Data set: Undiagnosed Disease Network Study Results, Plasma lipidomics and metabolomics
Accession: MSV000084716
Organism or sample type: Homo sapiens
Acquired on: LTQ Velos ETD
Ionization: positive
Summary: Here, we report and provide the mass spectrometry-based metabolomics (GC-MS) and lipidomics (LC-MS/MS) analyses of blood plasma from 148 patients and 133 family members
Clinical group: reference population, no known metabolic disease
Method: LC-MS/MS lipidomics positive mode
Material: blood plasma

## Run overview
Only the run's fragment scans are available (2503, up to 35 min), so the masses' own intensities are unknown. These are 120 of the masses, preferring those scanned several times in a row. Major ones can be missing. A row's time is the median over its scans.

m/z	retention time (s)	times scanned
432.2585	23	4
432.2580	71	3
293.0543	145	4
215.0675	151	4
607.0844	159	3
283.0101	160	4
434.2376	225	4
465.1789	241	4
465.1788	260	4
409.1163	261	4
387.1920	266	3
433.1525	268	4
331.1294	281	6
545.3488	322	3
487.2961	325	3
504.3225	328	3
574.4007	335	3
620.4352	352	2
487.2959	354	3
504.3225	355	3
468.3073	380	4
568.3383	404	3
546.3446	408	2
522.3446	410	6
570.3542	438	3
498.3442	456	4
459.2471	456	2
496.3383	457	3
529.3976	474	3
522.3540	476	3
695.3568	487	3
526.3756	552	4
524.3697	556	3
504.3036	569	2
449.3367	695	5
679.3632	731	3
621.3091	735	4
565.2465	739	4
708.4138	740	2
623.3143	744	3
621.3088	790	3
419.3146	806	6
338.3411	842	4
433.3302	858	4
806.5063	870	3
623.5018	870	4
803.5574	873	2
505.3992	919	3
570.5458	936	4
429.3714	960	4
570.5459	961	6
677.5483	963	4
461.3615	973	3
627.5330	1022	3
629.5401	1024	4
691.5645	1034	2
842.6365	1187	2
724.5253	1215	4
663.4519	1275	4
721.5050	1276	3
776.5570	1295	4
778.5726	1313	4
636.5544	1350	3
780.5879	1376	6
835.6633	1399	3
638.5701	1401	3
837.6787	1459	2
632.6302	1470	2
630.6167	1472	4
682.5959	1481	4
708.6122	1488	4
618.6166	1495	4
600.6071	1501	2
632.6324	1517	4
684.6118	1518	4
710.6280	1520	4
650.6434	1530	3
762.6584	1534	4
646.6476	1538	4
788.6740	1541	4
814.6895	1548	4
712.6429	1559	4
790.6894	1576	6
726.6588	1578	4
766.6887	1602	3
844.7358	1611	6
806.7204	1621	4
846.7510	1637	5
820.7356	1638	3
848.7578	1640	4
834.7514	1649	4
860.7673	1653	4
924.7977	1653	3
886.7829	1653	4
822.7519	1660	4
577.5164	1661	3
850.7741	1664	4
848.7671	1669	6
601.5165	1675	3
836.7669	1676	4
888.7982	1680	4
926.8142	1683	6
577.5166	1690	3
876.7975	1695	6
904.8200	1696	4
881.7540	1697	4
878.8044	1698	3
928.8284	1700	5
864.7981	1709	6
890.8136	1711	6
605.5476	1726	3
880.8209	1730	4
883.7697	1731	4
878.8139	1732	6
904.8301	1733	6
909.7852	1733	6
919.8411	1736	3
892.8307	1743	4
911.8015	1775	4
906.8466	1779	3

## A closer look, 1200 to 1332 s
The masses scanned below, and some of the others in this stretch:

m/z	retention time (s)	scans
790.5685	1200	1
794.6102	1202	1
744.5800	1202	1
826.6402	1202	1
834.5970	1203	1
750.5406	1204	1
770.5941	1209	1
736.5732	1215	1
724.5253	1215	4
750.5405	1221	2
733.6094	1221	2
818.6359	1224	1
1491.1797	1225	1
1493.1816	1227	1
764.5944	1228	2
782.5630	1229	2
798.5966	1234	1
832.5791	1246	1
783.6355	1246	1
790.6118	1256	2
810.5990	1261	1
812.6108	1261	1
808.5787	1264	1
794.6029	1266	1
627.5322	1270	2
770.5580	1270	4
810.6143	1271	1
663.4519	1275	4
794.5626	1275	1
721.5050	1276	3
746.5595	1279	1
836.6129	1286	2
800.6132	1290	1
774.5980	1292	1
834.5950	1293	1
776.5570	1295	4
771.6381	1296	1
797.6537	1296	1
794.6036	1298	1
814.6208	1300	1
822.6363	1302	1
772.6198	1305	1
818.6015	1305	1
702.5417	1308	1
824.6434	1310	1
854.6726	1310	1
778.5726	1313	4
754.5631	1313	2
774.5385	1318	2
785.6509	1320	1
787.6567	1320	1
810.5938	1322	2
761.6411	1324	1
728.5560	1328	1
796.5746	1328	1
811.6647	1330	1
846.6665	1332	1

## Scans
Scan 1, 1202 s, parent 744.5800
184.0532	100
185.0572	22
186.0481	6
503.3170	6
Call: Best ion formula, uncertain: C42H81NO7P+. What was isolated is the M+2 isotope of that ion.

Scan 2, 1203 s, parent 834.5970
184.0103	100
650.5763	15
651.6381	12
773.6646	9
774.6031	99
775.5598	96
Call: Best ion formula, uncertain: C48H85NO8P+. A better scan would help confirm this.

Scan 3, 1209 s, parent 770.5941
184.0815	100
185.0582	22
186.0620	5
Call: Best ion formula, uncertain: C44H83NO7P+. What was isolated is the M+2 isotope of that ion.

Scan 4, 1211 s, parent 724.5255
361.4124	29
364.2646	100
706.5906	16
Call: Best ion formula, uncertain: C41H75NO7P+. A better scan would help confirm this.

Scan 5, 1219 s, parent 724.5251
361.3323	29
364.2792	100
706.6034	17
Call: Best ion formula, uncertain: C41H75NO7P+. A better scan would help confirm this.

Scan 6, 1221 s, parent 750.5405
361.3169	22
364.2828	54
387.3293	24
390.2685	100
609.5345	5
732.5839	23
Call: Ion formula C43H77NO7P+; adduct and structure open. Class: Glycerophospholipids. A better scan would help confirm this.
Annotated peaks:
  609.5345 C38H74O3P+
  364.2828 C22H38NO3+

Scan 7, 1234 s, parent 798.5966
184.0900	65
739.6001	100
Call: Best ion formula, uncertain: C45H85NO8P+. Class: Glycerophospholipids. A better scan would help confirm this.
Annotated peaks:
  739.6001 C44H84O6P+ (loss of CHNO2)

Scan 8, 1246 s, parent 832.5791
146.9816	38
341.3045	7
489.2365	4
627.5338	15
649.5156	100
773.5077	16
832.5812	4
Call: A weak lead: PC 38:4, C46H84NO8P, [M+Na]+.
Annotated peaks:
  832.5812 C46H84NNaO8P+ precursor
  773.5077 C43H75NaO8P+ (loss of C3H9N)
  627.5338 C41H71O4+
  489.2365 C25H39NaO6P+
  341.3045 C21H41O3+
  146.9816 C2H5NaO4P+

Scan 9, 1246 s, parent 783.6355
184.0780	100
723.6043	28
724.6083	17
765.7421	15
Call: Best ion formula, uncertain: C45H88N2O6P+. A better scan would help confirm this. Much of the strong signal is not assigned to this ion.

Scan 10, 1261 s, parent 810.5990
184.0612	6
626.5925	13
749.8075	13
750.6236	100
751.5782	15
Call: Ion formula C46H85NO8P+; adduct and structure open. A better scan would help confirm this.

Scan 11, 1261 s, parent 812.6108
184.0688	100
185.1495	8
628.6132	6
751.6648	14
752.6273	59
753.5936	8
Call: Best ion formula, uncertain: C46H87NO8P+. A better scan would help confirm this. Much of the strong signal is not assigned to this ion.

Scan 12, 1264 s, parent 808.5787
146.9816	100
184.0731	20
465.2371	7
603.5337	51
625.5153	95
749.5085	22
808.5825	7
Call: C44H84NNaO8P+; most likely C44H84NO8P as [M+Na]+. No structure assigned. Class: Glycerophospholipids.
Annotated peaks:
  808.5825 C44H84NNaO8P+ precursor
  749.5085 C41H75NaO8P+ (loss of C3H9N)
  603.5337 C39H71O4+
  465.2371 C23H39NaO6P+
  146.9816 C2H5NaO4P+

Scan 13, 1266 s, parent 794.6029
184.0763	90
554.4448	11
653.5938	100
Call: Best ion formula, uncertain: C46H85NO7P+. Class: Glycerophospholipids.
Annotated peaks:
  184.0763 C12H10NO+

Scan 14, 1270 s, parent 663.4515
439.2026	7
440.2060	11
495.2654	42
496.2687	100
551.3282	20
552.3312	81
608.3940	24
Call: [M+H]+ of C42H63O4P, probably Tris(2,4-di-tert-butylphenyl)phosphate, CC(C)(C)c1ccc(OP(=O)(Oc2ccc(C(C)(C)C)cc2C(C)(C)C)Oc2ccc(C(C)(C)C)cc2C(C)(C)C)c(C(C)(C)C)c1.

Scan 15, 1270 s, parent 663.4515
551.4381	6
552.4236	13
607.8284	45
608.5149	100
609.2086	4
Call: Ion formula C42H64O4P+; adduct and structure open. A better scan would help confirm this. Much of the strong signal is not assigned to this ion.

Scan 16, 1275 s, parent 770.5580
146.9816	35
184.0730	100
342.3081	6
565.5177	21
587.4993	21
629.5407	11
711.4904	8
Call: Best ion formula, uncertain: C43H79NO8P+. What was isolated is the M+2 isotope of that ion.

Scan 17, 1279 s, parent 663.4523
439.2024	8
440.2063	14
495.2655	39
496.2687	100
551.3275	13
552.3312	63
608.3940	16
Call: [M+H]+ of C42H63O4P, probably Tris(2,4-di-tert-butylphenyl)phosphate, CC(C)(C)c1ccc(OP(=O)(Oc2ccc(C(C)(C)C)cc2C(C)(C)C)Oc2ccc(C(C)(C)C)cc2C(C)(C)C)c(C(C)(C)C)c1.

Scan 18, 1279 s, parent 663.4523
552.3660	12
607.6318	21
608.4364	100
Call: [M+H]+ of C42H63O4P, probably Tris(2,4-di-tert-butylphenyl)phosphate, CC(C)(C)c1ccc(OP(=O)(Oc2ccc(C(C)(C)C)cc2C(C)(C)C)Oc2ccc(C(C)(C)C)cc2C(C)(C)C)c(C(C)(C)C)c1. Class: Organic phosphoric acids and derivatives. A better scan would help confirm this.
Annotated peaks:
  608.4364 C39H61O3P+•
Chance of each structure for C42H63O4P [M+H]+:
  Tris(2,4-di-tert-butylphenyl)phosphate, CC(C)(C)c1ccc(OP(=O)(Oc2ccc(C(C)(C)C)cc2C(C)(C)C)Oc2ccc(C(C)(C)C)cc2C(C)(C)C)c(C(C)(C)C)c1 0.77
  none of these 0.23

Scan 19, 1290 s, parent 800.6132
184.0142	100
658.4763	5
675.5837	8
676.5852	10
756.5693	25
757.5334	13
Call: Best ion formula, uncertain: C45H87NO8P+. A better scan would help confirm this.
Annotated peaks:
  676.5852 C42H78NO5+
  675.5837 C43H80O3P+

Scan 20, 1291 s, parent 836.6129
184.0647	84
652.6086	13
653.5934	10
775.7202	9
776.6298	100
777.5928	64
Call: C48H87NO8P+; most likely C48H86NO8P as [M+H]+. No structure assigned. A better scan would help confirm this.

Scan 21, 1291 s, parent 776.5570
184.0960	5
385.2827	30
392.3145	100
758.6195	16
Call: Ion formula C45H79NO7P+; adduct and structure open. Class: Glycerophospholipids. A better scan would help confirm this.
Annotated peaks:
  392.3145 C24H42NO3+
  184.0960 C9H14NO3+

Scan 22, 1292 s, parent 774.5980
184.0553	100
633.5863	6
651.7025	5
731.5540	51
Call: Best ion formula, uncertain: C43H85NO8P+. Much of the strong signal is not assigned to this ion.

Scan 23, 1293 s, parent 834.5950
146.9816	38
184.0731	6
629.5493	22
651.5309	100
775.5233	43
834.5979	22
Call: Best ion formula, uncertain: C46H86NNaO8P+.
Annotated peaks:
  834.5979 C46H86NNaO8P+ precursor
  775.5233 C43H77NaO8P+ (loss of C3H9N)
  146.9816 C2H5NaO4P+

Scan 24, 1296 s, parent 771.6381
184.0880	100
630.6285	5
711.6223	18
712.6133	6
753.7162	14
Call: Probably SM 39:2;O2, C44H87N2O6P, as [M+H]+. A better scan would help confirm this.

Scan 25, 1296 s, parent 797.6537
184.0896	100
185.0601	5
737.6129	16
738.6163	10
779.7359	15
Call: Best ion formula, uncertain: C46H90N2O6P+. A better scan would help confirm this.

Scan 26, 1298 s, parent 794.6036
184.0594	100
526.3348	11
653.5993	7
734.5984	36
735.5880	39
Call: C46H85NO7P+; most likely C46H86NO8P as [M+H-H2O]+. No structure assigned.
Annotated peaks:
  735.5880 C44H82NO5P+•
  734.5984 C45H83O5P+•
  653.5993 C41H82O3P+
  184.0594 C8H10NO4+

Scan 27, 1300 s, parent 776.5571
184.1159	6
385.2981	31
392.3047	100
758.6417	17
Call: Ion formula C45H79NO7P+; adduct and structure open. Class: Glycerophospholipids. A better scan would help confirm this.
Annotated peaks:
  385.2981 C25H39NO2+•

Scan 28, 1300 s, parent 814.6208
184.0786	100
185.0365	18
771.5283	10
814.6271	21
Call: Best ion formula, uncertain: C46H87NO8P+. What was isolated is the M+2 isotope of that ion.

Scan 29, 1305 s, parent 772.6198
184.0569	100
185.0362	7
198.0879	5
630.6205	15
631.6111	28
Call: Best ion formula, uncertain: C44H87NO7P+.

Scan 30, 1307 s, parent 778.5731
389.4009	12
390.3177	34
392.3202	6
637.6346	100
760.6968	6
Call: Ion formula C45H81NO7P+; adduct and structure open. A better scan would help confirm this. Much of the strong signal is not assigned to this ion.

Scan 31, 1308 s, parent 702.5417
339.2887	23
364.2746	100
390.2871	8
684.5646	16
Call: C39H77NO7P+; most likely C39H76NO7P as [M+H]+. No structure assigned. Class: Glycerophospholipids.
Annotated peaks:
  339.2887 C21H39O3+

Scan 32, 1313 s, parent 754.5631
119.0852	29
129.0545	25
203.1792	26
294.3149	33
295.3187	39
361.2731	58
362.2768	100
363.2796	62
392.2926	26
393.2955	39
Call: Fragments with one fitting formula: 129.0545 C6H9O3+, 119.0852 C9H11+.

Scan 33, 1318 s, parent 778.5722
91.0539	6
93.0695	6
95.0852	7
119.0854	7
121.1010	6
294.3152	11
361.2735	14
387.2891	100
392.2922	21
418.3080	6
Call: Ion formula C45H81NO7P+; adduct and structure open. Class: Glycerophospholipids.
Annotated peaks:
  392.2922 C20H43NO4P+
  387.2891 C25H39O3+
  361.2735 C23H37O3+
  294.3152 C20H40N+
  121.1010 C9H13+
  119.0854 C9H11+
  95.0852 C7H11+
  93.0695 C7H9+
  91.0539 C7H7+

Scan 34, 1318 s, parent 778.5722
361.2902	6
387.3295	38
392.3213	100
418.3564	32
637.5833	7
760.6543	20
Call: Best ion formula, uncertain: C45H81NO7P+. A better scan would help confirm this.

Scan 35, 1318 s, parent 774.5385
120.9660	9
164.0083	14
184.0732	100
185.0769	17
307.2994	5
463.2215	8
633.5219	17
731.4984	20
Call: Best ion formula, uncertain: C43H78NNaO7P+. A better scan would help confirm this.
Annotated peaks:
  731.4984 C41H73NaO7P+ (loss of C2H5N)
  463.2215 C23H37NaO6P+
  307.2994 C21H39O+
  164.0083 C2H8NNaO4P+

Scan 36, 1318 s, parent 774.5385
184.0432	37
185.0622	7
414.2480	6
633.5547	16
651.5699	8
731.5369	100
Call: Best ion formula, uncertain: C43H78NNaO7P+. A better scan would help confirm this.

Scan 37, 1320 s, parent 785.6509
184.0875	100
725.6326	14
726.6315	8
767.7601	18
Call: Probably SM 40:2;O2, C45H89N2O6P, as [M+H]+.
Annotated peaks:
  725.6326 C43H86N2O4P+ (loss of C2H4O2)

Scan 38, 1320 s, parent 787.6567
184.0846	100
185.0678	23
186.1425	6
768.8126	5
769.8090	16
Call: A weak lead: SM 40:2;O2, C45H89N2O6P, [M+H]+. What was isolated is the M+2 isotope of that ion.

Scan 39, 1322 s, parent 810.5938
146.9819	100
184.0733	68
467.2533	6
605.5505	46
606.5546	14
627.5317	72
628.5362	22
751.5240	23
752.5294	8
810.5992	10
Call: Best ion formula, uncertain: C44H86NNaO8P+. A better scan would help confirm this.
Annotated peaks:
  810.5992 C44H86NNaO8P+ precursor
  751.5240 C41H77NaO8P+ (loss of C3H9N)
  605.5505 C39H73O4+
  467.2533 C23H41NaO6P+
  146.9819 C2H5NaO4P+

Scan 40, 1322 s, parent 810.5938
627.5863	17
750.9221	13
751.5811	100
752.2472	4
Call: Best ion formula, uncertain: C44H86NNaO8P+. A better scan would help confirm this.

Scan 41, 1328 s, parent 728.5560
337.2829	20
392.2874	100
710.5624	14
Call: Best ion formula, uncertain: C41H79NO7P+. A better scan would help confirm this.

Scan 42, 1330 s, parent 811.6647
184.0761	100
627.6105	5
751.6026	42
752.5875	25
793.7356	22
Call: Probably SM 42:3;O2, C47H91N2O6P, as [M+H]+. A better scan would help confirm this.
Annotated peaks:
  184.0761 C12H10NO+

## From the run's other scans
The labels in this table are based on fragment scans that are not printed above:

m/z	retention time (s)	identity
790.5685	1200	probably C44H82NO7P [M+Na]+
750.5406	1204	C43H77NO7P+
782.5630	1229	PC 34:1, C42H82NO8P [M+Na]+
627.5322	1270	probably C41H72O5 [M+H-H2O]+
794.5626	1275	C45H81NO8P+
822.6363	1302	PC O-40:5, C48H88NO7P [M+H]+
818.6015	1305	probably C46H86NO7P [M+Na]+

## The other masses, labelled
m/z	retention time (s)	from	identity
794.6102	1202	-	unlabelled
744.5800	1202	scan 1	perhaps an isotope peak of C42H81NO7P+
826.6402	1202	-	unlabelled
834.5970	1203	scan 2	tentatively C48H85NO8P+
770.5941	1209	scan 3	perhaps an isotope peak of C44H83NO7P+
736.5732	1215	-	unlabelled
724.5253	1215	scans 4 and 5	tentatively C41H75NO7P+
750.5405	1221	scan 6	probably C43H77NO7P+
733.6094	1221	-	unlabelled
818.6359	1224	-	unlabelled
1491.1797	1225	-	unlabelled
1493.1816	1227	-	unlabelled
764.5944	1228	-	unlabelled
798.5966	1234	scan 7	tentatively C45H85NO8P+
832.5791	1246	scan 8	tentatively PC 38:4, C46H84NO8P [M+Na]+
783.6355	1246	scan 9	tentatively C45H88N2O6P+ (the spectrum may be mixed)
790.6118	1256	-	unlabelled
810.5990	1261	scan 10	probably C46H85NO8P+
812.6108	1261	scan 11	tentatively C46H87NO8P+ (the spectrum may be mixed)
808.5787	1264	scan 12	probably C44H84NO8P [M+Na]+
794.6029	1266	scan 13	tentatively C46H85NO7P+
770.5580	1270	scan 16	perhaps an isotope peak of C43H79NO8P+
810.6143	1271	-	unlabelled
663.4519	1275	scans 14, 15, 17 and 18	likely Tris(2,4-di-tert-butylphenyl)phosphate, C42H63O4P [M+H]+, usually a lab contaminant
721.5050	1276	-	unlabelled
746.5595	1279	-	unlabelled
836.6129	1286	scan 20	probably C48H86NO8P [M+H]+
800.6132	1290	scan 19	tentatively C45H87NO8P+
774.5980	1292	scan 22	tentatively C43H85NO8P+ (the spectrum may be mixed)
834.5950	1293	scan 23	tentatively C46H86NNaO8P+
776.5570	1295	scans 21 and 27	probably C45H79NO7P+
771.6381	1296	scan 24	likely SM 39:2;O2, C44H87N2O6P [M+H]+
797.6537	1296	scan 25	tentatively C46H90N2O6P+
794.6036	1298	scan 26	probably C46H86NO8P [M+H-H2O]+
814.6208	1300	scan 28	perhaps an isotope peak of C46H87NO8P+
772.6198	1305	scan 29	tentatively C44H87NO7P+
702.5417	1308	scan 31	probably C39H76NO7P [M+H]+
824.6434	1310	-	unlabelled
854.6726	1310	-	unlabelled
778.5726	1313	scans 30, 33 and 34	probably C45H81NO7P+ (the spectrum may be mixed)
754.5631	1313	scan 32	unlabelled
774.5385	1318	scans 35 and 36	tentatively C43H78NNaO7P+
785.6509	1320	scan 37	likely SM 40:2;O2, C45H89N2O6P [M+H]+
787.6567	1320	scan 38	perhaps an isotope peak of C45H90N2O6P+
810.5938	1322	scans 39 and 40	tentatively C44H86NNaO8P+
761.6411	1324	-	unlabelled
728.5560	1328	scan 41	tentatively C41H79NO7P+
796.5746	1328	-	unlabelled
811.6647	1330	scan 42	likely SM 42:3;O2, C47H91N2O6P [M+H]+
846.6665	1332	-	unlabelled